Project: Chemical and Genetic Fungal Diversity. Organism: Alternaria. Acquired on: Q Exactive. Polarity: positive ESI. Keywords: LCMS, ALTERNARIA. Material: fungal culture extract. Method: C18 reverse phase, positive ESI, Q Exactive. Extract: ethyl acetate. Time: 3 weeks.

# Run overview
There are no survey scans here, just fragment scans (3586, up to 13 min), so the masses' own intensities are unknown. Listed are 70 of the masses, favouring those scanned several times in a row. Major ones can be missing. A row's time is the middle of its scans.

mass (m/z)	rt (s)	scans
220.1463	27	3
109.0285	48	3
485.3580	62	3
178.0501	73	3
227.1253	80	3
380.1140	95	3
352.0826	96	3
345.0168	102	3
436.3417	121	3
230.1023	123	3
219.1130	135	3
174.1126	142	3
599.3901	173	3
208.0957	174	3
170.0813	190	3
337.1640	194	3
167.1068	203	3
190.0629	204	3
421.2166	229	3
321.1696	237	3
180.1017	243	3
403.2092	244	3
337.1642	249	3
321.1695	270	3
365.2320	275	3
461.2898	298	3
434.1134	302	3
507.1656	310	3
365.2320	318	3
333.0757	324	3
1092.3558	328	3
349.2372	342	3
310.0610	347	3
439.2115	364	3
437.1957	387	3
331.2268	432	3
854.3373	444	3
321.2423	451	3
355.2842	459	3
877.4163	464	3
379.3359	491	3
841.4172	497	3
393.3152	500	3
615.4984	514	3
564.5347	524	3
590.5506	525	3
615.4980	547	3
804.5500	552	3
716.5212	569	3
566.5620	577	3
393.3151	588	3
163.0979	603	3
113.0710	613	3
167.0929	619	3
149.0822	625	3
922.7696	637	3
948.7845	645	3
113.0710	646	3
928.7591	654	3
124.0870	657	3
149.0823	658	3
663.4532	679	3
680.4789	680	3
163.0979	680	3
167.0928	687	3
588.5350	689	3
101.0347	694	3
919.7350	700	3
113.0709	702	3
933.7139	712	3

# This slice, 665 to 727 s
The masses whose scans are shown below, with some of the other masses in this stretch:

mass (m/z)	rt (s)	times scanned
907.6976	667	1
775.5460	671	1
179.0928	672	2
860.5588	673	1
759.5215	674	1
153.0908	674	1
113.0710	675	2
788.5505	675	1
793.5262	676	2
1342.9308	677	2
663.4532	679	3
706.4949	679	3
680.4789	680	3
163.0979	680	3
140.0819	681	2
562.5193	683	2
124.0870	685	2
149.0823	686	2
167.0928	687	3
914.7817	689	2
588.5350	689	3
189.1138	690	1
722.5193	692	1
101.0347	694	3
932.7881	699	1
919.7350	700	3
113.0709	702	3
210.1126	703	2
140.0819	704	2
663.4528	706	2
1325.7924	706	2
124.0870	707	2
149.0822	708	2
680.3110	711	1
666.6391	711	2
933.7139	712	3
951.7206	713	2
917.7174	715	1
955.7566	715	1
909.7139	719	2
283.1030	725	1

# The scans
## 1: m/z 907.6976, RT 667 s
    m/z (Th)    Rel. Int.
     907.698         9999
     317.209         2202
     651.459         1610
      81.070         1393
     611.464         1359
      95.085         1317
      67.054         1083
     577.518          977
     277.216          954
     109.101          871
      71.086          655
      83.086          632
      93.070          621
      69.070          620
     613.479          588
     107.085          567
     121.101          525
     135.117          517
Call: Ion formula probably C55H96NaO8+.
Peak formulas, by exact mass: 67.054: C5H7+; 69.070: C5H9+; 71.086: C5H11+; 81.070: C6H9+; 83.086: C6H11+; 93.070: C7H9+; 95.085: C7H11+; 107.085: C8H11+; 109.101: C8H13+; 121.101: C9H13+; 135.117: C10H15+; 277.216: C18H29O2+; 317.209: C18H30NaO3+; 611.464: C37H64NaO5+; 613.479: C37H66NaO5+; 651.459: C39H64NaO6+; 907.698: precursor

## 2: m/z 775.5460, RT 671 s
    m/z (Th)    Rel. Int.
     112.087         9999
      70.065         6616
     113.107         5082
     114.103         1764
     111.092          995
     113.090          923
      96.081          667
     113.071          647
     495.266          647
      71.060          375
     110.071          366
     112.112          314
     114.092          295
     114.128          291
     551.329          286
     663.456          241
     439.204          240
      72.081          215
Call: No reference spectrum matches. No formula scored well. Small ions: 114.103 C5H12N3+, 113.107 C6H13N2+, 113.071 C5H9N2O+, 112.087 C5H10N3+, 111.092 C6H11N2+, 96.081 C6H10N+, 70.065 C4H8N+.

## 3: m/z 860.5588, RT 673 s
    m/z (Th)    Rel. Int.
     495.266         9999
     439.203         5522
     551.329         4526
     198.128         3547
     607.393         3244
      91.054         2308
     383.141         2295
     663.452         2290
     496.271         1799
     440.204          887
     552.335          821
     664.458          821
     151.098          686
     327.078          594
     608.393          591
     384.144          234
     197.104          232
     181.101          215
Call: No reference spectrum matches. No formula scored well. Small ions: 151.098 C7H11N4+, 91.054 C7H7+.

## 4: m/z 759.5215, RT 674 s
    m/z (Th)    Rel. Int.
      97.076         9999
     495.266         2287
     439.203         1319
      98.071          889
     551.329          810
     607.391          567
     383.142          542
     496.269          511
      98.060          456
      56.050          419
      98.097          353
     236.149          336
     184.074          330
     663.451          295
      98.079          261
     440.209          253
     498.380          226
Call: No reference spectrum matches. No formula scored well. Small ions: 98.071 C4H8N3+, 97.076 C5H9N2+.

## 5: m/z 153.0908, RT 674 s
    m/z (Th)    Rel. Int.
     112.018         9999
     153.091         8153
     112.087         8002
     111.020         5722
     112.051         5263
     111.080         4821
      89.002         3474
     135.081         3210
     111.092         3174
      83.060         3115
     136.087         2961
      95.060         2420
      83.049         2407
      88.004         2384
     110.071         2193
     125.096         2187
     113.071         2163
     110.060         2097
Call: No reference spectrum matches. No formula scored well. Precursor loses H2O to 135.081, CO to 125.096, C2H2O to 111.080. Small ions: 136.087 C7H10N3+, 135.081 C9H11O+, 125.096 C8H13O+, 113.071 C5H9N2O+, 112.087 C5H10N3+, 112.051 C4H6N3O+, 111.092 C6H11N2+, 111.080 C7H11O+, 110.071 C5H8N3+, 110.060 C6H8NO+, 95.060 C5H7N2+, 83.060 C4H7N2+, 83.049 C5H7O+.

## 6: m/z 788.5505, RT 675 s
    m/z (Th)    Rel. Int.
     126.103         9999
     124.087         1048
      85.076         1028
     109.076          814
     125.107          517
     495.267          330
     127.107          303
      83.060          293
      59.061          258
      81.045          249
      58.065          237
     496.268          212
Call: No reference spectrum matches. No formula scored well. Small ions: 126.103 C6H12N3+, 125.107 C7H13N2+, 124.087 C6H10N3+, 109.076 C6H9N2+, 85.076 C4H9N2+.

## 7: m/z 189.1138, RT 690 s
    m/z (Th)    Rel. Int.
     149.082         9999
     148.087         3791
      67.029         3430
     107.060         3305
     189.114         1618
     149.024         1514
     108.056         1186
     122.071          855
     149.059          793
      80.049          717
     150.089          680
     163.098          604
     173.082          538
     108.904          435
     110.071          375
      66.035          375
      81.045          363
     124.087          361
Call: The ion is C10H13N4+. A better scan would help confirm this.
Peak formulas, by exact mass: 67.029: C3H3N2+; 80.049: C5H6N+; 107.060: C6H7N2+ loss of C4H6N2; 108.056: C5H6N3+ loss of C5H7N; 122.071: C6H8N3+ loss of C4H5N; 148.087: C8H10N3+ loss of C2H3N; 149.082: C7H9N4+ loss of C3H4; 163.098: C8H11N4+ loss of C2H2; 173.082: C9H9N4+ loss of CH4; 189.114: precursor

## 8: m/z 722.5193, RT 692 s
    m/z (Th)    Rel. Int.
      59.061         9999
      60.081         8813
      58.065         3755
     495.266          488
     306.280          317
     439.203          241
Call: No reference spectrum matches. No formula scored well. Small ions: 60.081 C3H10N+, 59.061 C2H7N2+, 58.065 C3H8N+.

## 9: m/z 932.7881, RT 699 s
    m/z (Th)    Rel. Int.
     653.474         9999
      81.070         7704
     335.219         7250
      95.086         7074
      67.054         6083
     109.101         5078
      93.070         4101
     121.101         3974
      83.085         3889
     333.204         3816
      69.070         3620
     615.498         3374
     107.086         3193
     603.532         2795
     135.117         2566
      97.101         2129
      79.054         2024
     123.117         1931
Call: The ion is C57H106NO8+. Class: Glycerolipids.
Peak formulas, by exact mass: 67.054: C5H7+; 69.070: C5H9+; 79.054: C6H7+; 81.070: C6H9+; 83.085: C6H11+; 93.070: C7H9+; 95.086: C7H11+; 97.101: C7H13+; 107.086: C8H11+; 109.101: C8H13+; 121.101: C9H13+; 123.117: C9H15+; 135.117: C10H15+; 615.498: C39H67O5+

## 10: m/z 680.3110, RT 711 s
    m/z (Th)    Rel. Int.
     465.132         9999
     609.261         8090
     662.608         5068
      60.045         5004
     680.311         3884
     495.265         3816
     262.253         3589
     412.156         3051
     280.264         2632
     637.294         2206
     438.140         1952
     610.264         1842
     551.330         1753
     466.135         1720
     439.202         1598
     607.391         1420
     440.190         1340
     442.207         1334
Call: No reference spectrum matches. No formula scored well. Small ions: 60.045 C2H6NO+.

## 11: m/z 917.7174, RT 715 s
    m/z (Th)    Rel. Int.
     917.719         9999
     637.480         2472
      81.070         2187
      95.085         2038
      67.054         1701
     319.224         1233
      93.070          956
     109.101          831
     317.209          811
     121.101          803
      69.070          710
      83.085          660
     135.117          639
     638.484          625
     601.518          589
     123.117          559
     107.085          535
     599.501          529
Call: Likely formula C57H98O7 ([M+Na]+, ion C57H98NaO7+).
Peak formulas, by exact mass: 67.054: C5H7+; 69.070: C5H9+; 81.070: C6H9+; 83.085: C6H11+; 93.070: C7H9+; 95.085: C7H11+; 107.085: C8H11+; 109.101: C8H13+; 121.101: C9H13+; 123.117: C9H15+; 135.117: C10H15+; 317.209: C18H30NaO3+; 319.224: C18H32NaO3+; 599.501: C37H68NaO4+; 637.480: C39H66NaO5+; 917.719: precursor

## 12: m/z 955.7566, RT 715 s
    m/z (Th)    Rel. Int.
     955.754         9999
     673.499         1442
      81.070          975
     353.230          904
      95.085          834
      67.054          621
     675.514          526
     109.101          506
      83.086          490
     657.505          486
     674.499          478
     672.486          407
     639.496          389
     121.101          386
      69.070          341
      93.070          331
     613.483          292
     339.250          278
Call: Ion formula probably C57H104NaO9+.
Peak formulas, by exact mass: 67.054: C5H7+; 69.070: C5H9+; 81.070: C6H9+; 83.086: C6H11+; 93.070: C7H9+; 95.085: C7H11+; 109.101: C8H13+; 121.101: C9H13+; 339.250: C18H36NaO4+; 353.230: C18H34NaO5+; 613.483: C39H65O5+; 639.496: C39H68NaO5+; 657.505: C39H70NaO6+; 955.754: precursor

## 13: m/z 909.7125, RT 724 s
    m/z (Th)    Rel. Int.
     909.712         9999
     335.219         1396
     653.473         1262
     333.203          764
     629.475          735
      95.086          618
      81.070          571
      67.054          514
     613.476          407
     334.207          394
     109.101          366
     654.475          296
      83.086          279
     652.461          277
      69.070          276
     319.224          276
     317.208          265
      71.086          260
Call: Ion formula probably C55H98NaO8+.
Peak formulas, by exact mass: 67.054: C5H7+; 69.070: C5H9+; 71.086: C5H11+; 81.070: C6H9+; 83.086: C6H11+; 95.086: C7H11+; 109.101: C8H13+; 317.208: C18H30NaO3+; 319.224: C18H32NaO3+; 333.203: C18H30NaO4+; 335.219: C18H32NaO4+; 629.475: C37H66NaO6+; 653.473: C39H66NaO6+; 909.712: precursor

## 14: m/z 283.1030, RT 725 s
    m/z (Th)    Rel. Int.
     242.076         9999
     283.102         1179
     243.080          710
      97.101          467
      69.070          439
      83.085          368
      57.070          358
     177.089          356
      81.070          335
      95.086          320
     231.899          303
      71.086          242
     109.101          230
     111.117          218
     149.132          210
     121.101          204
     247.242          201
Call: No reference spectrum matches. Candidate ion formulas, none certain: C14H20ClN2S+, score 0.46.

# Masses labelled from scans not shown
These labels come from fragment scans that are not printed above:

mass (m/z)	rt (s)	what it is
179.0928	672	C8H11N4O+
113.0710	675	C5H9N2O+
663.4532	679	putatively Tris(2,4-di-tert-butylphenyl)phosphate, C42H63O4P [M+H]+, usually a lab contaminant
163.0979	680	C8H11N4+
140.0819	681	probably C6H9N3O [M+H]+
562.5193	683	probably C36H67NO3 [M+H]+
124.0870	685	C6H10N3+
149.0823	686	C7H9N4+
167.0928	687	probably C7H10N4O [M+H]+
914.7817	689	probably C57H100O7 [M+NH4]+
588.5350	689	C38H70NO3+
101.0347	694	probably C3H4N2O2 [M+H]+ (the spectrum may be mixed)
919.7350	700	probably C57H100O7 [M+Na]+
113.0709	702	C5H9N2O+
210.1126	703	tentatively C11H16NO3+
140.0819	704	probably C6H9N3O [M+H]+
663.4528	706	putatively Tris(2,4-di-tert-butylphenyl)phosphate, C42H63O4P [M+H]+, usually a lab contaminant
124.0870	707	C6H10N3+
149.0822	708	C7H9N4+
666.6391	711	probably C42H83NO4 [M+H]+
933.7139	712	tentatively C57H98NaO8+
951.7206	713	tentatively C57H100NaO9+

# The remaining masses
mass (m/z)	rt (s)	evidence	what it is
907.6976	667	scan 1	tentatively C55H96NaO8+
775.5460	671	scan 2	unlabelled
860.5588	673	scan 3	unlabelled
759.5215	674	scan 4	unlabelled
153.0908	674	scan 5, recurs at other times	unlabelled (perhaps background, or a peak's tail)
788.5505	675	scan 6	unlabelled
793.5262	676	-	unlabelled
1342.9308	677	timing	probably [2M+NH4]+ of the molecule that gives 663.4532 (putatively Tris(2,4-di-tert-butylphenyl)phosphate), usually a lab contaminant
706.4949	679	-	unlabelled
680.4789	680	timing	probably [M+NH4]+ of the molecule that gives 663.4532 (putatively Tris(2,4-di-tert-butylphenyl)phosphate), usually a lab contaminant
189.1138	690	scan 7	probably C10H13N4+
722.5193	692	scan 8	unlabelled
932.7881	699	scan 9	C57H106NO8+
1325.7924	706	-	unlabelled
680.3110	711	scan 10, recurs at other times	unlabelled (perhaps background, or a peak's tail)
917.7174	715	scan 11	probably C57H98O7 [M+Na]+
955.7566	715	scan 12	tentatively C57H104NaO9+
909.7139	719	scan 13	tentatively C55H98NaO8+
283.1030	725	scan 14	unlabelled

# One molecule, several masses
- At 679 s, 3 masses probably come from one molecule, putatively Tris(2,4-di-tert-butylphenyl)phosphate (C42H63O4P), usually a lab contaminant: 663.4532 [M+H]+, 680.4789 [M+NH4]+ and 1342.9308 [2M+NH4]+.